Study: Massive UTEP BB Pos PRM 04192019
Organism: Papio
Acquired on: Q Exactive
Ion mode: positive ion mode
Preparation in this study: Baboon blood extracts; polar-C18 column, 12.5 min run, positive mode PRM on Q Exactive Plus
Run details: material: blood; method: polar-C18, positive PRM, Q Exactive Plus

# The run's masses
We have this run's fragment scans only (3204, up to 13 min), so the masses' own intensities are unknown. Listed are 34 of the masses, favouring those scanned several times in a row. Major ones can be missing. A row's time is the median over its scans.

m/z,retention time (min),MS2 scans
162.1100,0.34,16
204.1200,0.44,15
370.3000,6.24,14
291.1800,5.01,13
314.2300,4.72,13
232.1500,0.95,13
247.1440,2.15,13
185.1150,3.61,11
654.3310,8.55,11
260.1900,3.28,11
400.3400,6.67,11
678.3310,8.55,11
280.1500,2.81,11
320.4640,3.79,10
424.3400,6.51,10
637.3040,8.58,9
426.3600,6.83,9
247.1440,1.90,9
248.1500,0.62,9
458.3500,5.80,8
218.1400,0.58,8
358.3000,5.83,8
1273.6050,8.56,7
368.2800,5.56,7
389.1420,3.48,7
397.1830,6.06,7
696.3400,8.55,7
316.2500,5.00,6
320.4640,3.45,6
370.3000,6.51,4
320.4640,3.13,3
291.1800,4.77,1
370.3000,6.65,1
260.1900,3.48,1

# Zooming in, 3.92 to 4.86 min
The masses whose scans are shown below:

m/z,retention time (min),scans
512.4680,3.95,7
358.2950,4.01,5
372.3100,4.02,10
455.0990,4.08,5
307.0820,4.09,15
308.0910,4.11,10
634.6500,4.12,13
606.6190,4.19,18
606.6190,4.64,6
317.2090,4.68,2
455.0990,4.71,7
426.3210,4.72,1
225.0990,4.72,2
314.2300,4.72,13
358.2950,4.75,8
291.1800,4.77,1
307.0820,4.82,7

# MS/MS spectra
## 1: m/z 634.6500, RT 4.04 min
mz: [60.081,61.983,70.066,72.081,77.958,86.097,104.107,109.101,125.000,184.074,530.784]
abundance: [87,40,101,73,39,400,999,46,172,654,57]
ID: Fragments with one fitting formula: 104.107 C5H14NO+, 86.097 C5H12N+, 72.081 C4H10N+, 70.066 C4H8N+, 60.081 C3H10N+. Formula: undetermined. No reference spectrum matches.

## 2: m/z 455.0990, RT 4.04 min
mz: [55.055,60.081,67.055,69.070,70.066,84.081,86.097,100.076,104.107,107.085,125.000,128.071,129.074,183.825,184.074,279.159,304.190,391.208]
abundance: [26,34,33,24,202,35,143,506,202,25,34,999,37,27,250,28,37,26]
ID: Fragments with one fitting formula: 104.107 C5H14NO+, 86.097 C5H12N+, 70.066 C4H8N+. Formula: undetermined. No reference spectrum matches.

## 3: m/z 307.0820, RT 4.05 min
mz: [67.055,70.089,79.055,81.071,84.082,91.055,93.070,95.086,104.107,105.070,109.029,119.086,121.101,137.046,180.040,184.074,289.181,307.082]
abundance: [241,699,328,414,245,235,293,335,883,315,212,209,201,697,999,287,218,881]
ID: Best ion formula, uncertain: C16H11N4O3+. A better scan would help confirm this.

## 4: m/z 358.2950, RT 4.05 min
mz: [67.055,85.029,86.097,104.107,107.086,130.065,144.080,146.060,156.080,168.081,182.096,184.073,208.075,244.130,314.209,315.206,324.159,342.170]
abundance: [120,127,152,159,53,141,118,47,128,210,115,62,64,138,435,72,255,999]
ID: Best ion formula, uncertain: C20H40NO4+. A better scan would help confirm this.

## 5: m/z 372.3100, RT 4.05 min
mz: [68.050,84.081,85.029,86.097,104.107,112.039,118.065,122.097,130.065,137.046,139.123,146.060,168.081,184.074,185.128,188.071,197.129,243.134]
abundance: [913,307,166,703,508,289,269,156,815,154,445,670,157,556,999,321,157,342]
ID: Fragments with one fitting formula: 130.065 C9H8N+, 122.097 C8H12N+, 118.065 C8H8N+, 112.039 C5H6NO2+, 104.107 C5H14NO+, 86.097 C5H12N+, 85.029 C4H5O2+, 84.081 C5H10N+, 68.050 C4H6N+. Formula: undetermined. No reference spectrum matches.

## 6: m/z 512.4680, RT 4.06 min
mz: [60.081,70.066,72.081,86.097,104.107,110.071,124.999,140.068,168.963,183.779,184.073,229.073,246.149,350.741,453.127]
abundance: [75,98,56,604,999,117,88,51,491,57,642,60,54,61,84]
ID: Fragments with one fitting formula: 104.107 C5H14NO+, 86.097 C5H12N+, 72.081 C4H10N+, 70.066 C4H8N+, 60.081 C3H10N+. Formula: undetermined. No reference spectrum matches.

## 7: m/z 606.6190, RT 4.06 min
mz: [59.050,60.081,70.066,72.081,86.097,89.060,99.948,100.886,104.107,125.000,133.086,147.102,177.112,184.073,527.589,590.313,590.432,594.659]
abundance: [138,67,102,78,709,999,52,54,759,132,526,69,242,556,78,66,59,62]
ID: Fragments with one fitting formula: 104.107 C5H14NO+, 89.060 C4H9O2+, 86.097 C5H12N+, 72.081 C4H10N+, 70.066 C4H8N+, 60.081 C3H10N+, 59.050 C3H7O+. Formula: undetermined. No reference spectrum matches.

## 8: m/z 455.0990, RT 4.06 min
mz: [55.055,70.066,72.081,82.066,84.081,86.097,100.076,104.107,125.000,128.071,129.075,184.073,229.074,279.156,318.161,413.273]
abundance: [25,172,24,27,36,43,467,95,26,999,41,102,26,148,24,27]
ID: Fragments with one fitting formula: 104.107 C5H14NO+, 70.066 C4H8N+. Formula: undetermined. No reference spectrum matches.

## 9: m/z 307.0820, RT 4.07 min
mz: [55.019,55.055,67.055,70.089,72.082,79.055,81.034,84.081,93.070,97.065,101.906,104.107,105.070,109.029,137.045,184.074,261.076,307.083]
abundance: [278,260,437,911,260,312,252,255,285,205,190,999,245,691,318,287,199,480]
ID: Best ion formula, uncertain: C16H11N4O3+. A better scan would help confirm this.

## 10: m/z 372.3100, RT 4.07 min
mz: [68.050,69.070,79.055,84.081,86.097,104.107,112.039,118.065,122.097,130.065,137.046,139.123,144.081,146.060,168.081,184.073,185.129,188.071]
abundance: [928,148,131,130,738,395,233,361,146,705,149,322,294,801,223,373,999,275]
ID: Fragments with one fitting formula: 122.097 C8H12N+, 118.065 C8H8N+, 104.107 C5H14NO+, 86.097 C5H12N+, 84.081 C5H10N+, 79.055 C6H7+, 69.070 C5H9+, 68.050 C4H6N+. Formula: undetermined. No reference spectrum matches.

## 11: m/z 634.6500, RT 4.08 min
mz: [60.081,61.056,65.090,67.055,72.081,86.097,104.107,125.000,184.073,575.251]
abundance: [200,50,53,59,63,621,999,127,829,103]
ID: Fragments with one fitting formula: 104.107 C5H14NO+, 86.097 C5H12N+, 72.081 C4H10N+, 67.055 C5H7+, 60.081 C3H10N+. Formula: undetermined. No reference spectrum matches.

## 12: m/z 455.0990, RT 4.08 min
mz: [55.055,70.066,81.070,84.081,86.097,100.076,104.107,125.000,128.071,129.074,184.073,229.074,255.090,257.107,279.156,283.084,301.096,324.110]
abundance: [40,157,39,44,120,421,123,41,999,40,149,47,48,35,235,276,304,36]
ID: Fragments with one fitting formula: 104.107 C5H14NO+, 86.097 C5H12N+, 70.066 C4H8N+. Formula: undetermined. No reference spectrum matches.

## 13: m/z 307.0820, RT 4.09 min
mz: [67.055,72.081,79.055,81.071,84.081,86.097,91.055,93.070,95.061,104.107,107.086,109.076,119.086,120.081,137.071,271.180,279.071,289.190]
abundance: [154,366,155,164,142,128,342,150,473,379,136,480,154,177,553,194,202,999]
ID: Fragments with one fitting formula: 119.086 C9H11+, 109.076 C6H9N2+, 107.086 C8H11+, 104.107 C5H14NO+, 95.061 C5H7N2+, 93.070 C7H9+, 91.055 C7H7+, 86.097 C5H12N+, 84.081 C5H10N+, 81.071 C6H9+, 79.055 C6H7+, 72.081 C4H10N+, 67.055 C5H7+. Formula: undetermined. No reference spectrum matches.

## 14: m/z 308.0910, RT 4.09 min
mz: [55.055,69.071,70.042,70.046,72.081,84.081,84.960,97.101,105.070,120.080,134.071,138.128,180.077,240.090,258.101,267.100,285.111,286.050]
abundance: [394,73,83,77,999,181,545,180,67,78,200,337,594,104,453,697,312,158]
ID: Fragments with one fitting formula: 105.070 C8H9+, 97.101 C7H13+, 84.081 C5H10N+, 72.081 C4H10N+, 69.071 C5H9+, 55.055 C4H7+. Formula: undetermined. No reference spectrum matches.

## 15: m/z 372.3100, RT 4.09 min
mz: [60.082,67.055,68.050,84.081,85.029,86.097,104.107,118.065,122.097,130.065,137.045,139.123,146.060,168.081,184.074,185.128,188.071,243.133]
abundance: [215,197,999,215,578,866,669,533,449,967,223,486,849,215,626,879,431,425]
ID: Fragments with one fitting formula: 139.123 C8H15N2+, 122.097 C8H12N+, 118.065 C8H8N+, 104.107 C5H14NO+, 86.097 C5H12N+, 85.029 C4H5O2+, 84.081 C5H10N+, 68.050 C4H6N+, 67.055 C5H7+, 60.082 C3H10N+. Formula: undetermined. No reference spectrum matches.

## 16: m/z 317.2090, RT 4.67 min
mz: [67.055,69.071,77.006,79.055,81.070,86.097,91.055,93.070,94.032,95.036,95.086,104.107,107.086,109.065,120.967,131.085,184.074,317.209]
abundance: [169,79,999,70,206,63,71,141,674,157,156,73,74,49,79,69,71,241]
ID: Ion formula C20H29O3+; adduct and structure open. A better scan would help confirm this. Much of the strong signal is not assigned to this ion.

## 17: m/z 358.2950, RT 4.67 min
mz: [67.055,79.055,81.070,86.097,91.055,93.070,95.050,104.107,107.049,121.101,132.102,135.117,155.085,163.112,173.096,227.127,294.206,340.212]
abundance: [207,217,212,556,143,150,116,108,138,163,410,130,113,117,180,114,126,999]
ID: Best ion formula, uncertain: C20H40NO4+. A better scan would help confirm this. (p = 0.85).
Peaks:
- 67.055 C5H7+
- 79.055 C6H7+
- 81.070 C6H9+
- 91.055 C7H7+
- 93.070 C7H9+
- 95.050 C6H7O+
- 107.049 C7H7O+
- 121.101 C9H13+
- 135.117 C10H15+
- 155.085 C12H11+
- 163.112 C11H15O+
- 173.096 C12H13O+

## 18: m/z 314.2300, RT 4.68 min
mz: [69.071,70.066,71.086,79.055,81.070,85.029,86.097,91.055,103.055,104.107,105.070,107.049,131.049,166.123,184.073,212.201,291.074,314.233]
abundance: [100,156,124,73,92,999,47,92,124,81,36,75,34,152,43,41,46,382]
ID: Ion formula C17H32NO4+; adduct and structure open. (p = 0.92). Class: Fatty Acyls. A better scan would help confirm this.
Peaks:
- 69.071 C5H9+
- 70.066 C4H8N+
- 71.086 C5H11+
- 79.055 C6H7+
- 81.070 C6H9+
- 85.029 C4H5O2+
- 86.097 C5H12N+
- 91.055 C7H7+
- 103.055 C8H7+
- 104.107 C5H14NO+
- 107.049 C7H7O+
- 166.123 C10H16NO+
- 212.201 C13H26NO+
- 314.233 C17H32NO4+ precursor

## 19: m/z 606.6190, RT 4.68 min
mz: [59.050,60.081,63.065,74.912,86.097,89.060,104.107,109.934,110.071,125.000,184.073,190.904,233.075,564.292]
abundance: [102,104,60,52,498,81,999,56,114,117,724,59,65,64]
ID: Fragments with one fitting formula: 104.107 C5H14NO+, 89.060 C4H9O2+, 86.097 C5H12N+, 60.081 C3H10N+, 59.050 C3H7O+. Formula: undetermined. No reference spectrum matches.

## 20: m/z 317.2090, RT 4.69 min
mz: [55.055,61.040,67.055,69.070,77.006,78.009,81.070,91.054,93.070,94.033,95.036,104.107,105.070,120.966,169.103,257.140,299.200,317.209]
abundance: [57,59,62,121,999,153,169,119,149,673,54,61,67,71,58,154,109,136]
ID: Best ion formula, uncertain: C20H29O3+. A better scan would help confirm this. Much of the strong signal is not assigned to this ion.

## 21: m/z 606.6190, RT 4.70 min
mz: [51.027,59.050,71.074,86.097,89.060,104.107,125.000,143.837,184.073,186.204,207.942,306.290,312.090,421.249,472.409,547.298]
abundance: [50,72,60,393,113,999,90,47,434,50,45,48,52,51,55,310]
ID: Fragments with one fitting formula: 104.107 C5H14NO+, 89.060 C4H9O2+, 86.097 C5H12N+, 59.050 C3H7O+. Formula: undetermined. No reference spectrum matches.

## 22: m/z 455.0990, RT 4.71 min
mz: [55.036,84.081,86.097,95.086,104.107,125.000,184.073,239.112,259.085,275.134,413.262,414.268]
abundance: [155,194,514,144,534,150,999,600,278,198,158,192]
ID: Fragments with one fitting formula: 104.107 C5H14NO+, 95.086 C7H11+, 86.097 C5H12N+, 84.081 C5H10N+. Formula: undetermined. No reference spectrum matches.

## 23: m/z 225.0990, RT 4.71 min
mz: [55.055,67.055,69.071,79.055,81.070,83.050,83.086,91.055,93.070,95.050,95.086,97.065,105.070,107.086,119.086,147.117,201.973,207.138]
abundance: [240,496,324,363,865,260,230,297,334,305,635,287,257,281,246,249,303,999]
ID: Fragments with one fitting formula: 119.086 C9H11+, 107.086 C8H11+, 105.070 C8H9+, 95.086 C7H11+, 93.070 C7H9+, 91.055 C7H7+, 83.086 C6H11+, 81.070 C6H9+, 79.055 C6H7+, 69.071 C5H9+, 67.055 C5H7+, 55.055 C4H7+. Formula: undetermined. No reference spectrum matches.

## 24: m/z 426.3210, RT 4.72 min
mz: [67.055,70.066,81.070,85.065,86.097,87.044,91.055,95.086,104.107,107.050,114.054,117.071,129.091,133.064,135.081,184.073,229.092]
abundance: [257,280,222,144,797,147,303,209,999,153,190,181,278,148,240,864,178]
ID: Fragments with one fitting formula: 117.071 C9H9+, 104.107 C5H14NO+, 95.086 C7H11+, 91.055 C7H7+, 87.044 C4H7O2+, 86.097 C5H12N+, 81.070 C6H9+, 70.066 C4H8N+, 67.055 C5H7+. Formula: undetermined. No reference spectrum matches.

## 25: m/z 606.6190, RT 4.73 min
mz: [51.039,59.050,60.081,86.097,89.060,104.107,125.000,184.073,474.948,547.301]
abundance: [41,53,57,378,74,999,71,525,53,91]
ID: Fragments with one fitting formula: 104.107 C5H14NO+, 89.060 C4H9O2+, 86.097 C5H12N+, 60.081 C3H10N+, 59.050 C3H7O+. Formula: undetermined. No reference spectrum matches.

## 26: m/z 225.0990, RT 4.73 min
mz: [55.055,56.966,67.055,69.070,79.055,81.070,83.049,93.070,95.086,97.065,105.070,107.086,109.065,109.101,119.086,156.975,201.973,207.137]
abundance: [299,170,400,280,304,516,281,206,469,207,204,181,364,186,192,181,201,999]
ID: Fragments with one fitting formula: 107.086 C8H11+, 105.070 C8H9+, 95.086 C7H11+, 93.070 C7H9+, 81.070 C6H9+, 79.055 C6H7+, 69.070 C5H9+, 67.055 C5H7+, 55.055 C4H7+. Formula: undetermined. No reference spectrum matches.

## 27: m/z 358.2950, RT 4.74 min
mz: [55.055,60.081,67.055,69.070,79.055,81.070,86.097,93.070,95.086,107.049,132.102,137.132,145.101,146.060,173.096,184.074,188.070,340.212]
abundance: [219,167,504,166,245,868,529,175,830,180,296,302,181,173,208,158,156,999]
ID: Ion formula C20H40NO4+; adduct and structure open. A better scan would help confirm this. (p = 0.91).
Peaks:
- 55.055 C4H7+
- 67.055 C5H7+
- 69.070 C5H9+
- 79.055 C6H7+
- 81.070 C6H9+
- 93.070 C7H9+
- 95.086 C7H11+
- 107.049 C7H7O+
- 137.132 C10H17+
- 145.101 C11H13+
- 173.096 C12H13O+

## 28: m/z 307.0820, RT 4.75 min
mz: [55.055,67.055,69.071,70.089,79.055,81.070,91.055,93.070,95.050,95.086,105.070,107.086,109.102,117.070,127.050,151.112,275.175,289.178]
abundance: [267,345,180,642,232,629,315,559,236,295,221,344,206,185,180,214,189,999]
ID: Best ion formula, uncertain: C16H11N4O3+. This spectrum alone may not be enough to confirm it.

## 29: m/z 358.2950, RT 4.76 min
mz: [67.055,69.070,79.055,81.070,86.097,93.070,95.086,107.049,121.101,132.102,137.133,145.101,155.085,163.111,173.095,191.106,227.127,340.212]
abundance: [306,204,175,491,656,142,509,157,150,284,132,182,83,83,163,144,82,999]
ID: Ion formula C20H40NO4+; adduct and structure open. A better scan would help confirm this. (p = 0.92).
Peaks:
- 67.055 C5H7+
- 69.070 C5H9+
- 79.055 C6H7+
- 81.070 C6H9+
- 86.097 C5H12N+
- 93.070 C7H9+
- 95.086 C7H11+
- 107.049 C7H7O+
- 121.101 C9H13+
- 132.102 C6H14NO2+
- 137.133 C10H17+
- 145.101 C11H13+
- 155.085 C12H11+
- 163.111 C11H15O+
- 173.095 C12H13O+
- 191.106 C12H15O2+

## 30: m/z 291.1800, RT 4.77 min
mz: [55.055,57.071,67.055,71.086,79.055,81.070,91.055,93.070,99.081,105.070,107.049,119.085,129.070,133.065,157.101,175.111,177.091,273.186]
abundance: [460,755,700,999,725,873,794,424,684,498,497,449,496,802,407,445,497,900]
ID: C14H27O6+; most likely C14H26O6 as [M+H]+. No structure assigned. A better scan would help confirm this. (p = 0.93).
Peaks:
- 55.055 C4H7+
- 57.071 C4H9+
- 67.055 C5H7+
- 71.086 C5H11+
- 79.055 C6H7+
- 81.070 C6H9+
- 91.055 C7H7+
- 93.070 C7H9+
- 99.081 C6H11O+
- 105.070 C8H9+
- 107.049 C7H7O+
- 119.085 C9H11+
- 129.070 C10H9+
- 133.065 C9H9O+
- 157.101 C12H13+
- 175.111 C12H15O+
- 177.091 C11H13O2+
Structure candidates for C14H26O6 [M+H]+, most likely first:
- 6-[2-(2-butoxyethoxy)ethoxy]-6-oxohexanoic acid, CCCCOCCOCCOC(=O)CCCCC(=O)O (42%)
- something else (58%)

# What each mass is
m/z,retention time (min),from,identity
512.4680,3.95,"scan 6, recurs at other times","not assigned (perhaps background, or a peak's tail)"
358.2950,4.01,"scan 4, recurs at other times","tentatively C20H40NO4+ (perhaps background, or a peak's tail)"
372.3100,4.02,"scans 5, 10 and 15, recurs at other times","not assigned (perhaps background, or a peak's tail)"
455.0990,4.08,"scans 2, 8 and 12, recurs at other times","not assigned (perhaps background, or a peak's tail)"
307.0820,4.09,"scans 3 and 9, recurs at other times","tentatively C16H11N4O3+ (perhaps background, or a peak's tail)"
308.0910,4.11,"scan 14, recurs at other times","not assigned (perhaps background, or a peak's tail)"
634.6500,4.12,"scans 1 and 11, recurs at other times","not assigned (perhaps background, or a peak's tail)"
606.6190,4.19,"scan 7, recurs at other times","not assigned (perhaps background, or a peak's tail)"
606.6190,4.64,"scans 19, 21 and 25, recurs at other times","not assigned (perhaps background, or a peak's tail)"
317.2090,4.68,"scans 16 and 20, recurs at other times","probably C20H29O3+ (the spectrum may be mixed) (perhaps background, or a peak's tail)"
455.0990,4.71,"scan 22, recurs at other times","not assigned (perhaps background, or a peak's tail)"
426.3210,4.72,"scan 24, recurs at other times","not assigned (perhaps background, or a peak's tail)"
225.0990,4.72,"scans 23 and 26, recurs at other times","not assigned (perhaps background, or a peak's tail)"
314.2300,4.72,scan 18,probably C17H32NO4+
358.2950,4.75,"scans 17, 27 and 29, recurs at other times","tentatively C20H40NO4+ (perhaps background, or a peak's tail)"
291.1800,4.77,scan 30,probably C14H26O6 [M+H]+
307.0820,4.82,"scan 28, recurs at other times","tentatively C16H11N4O3+ (perhaps background, or a peak's tail)"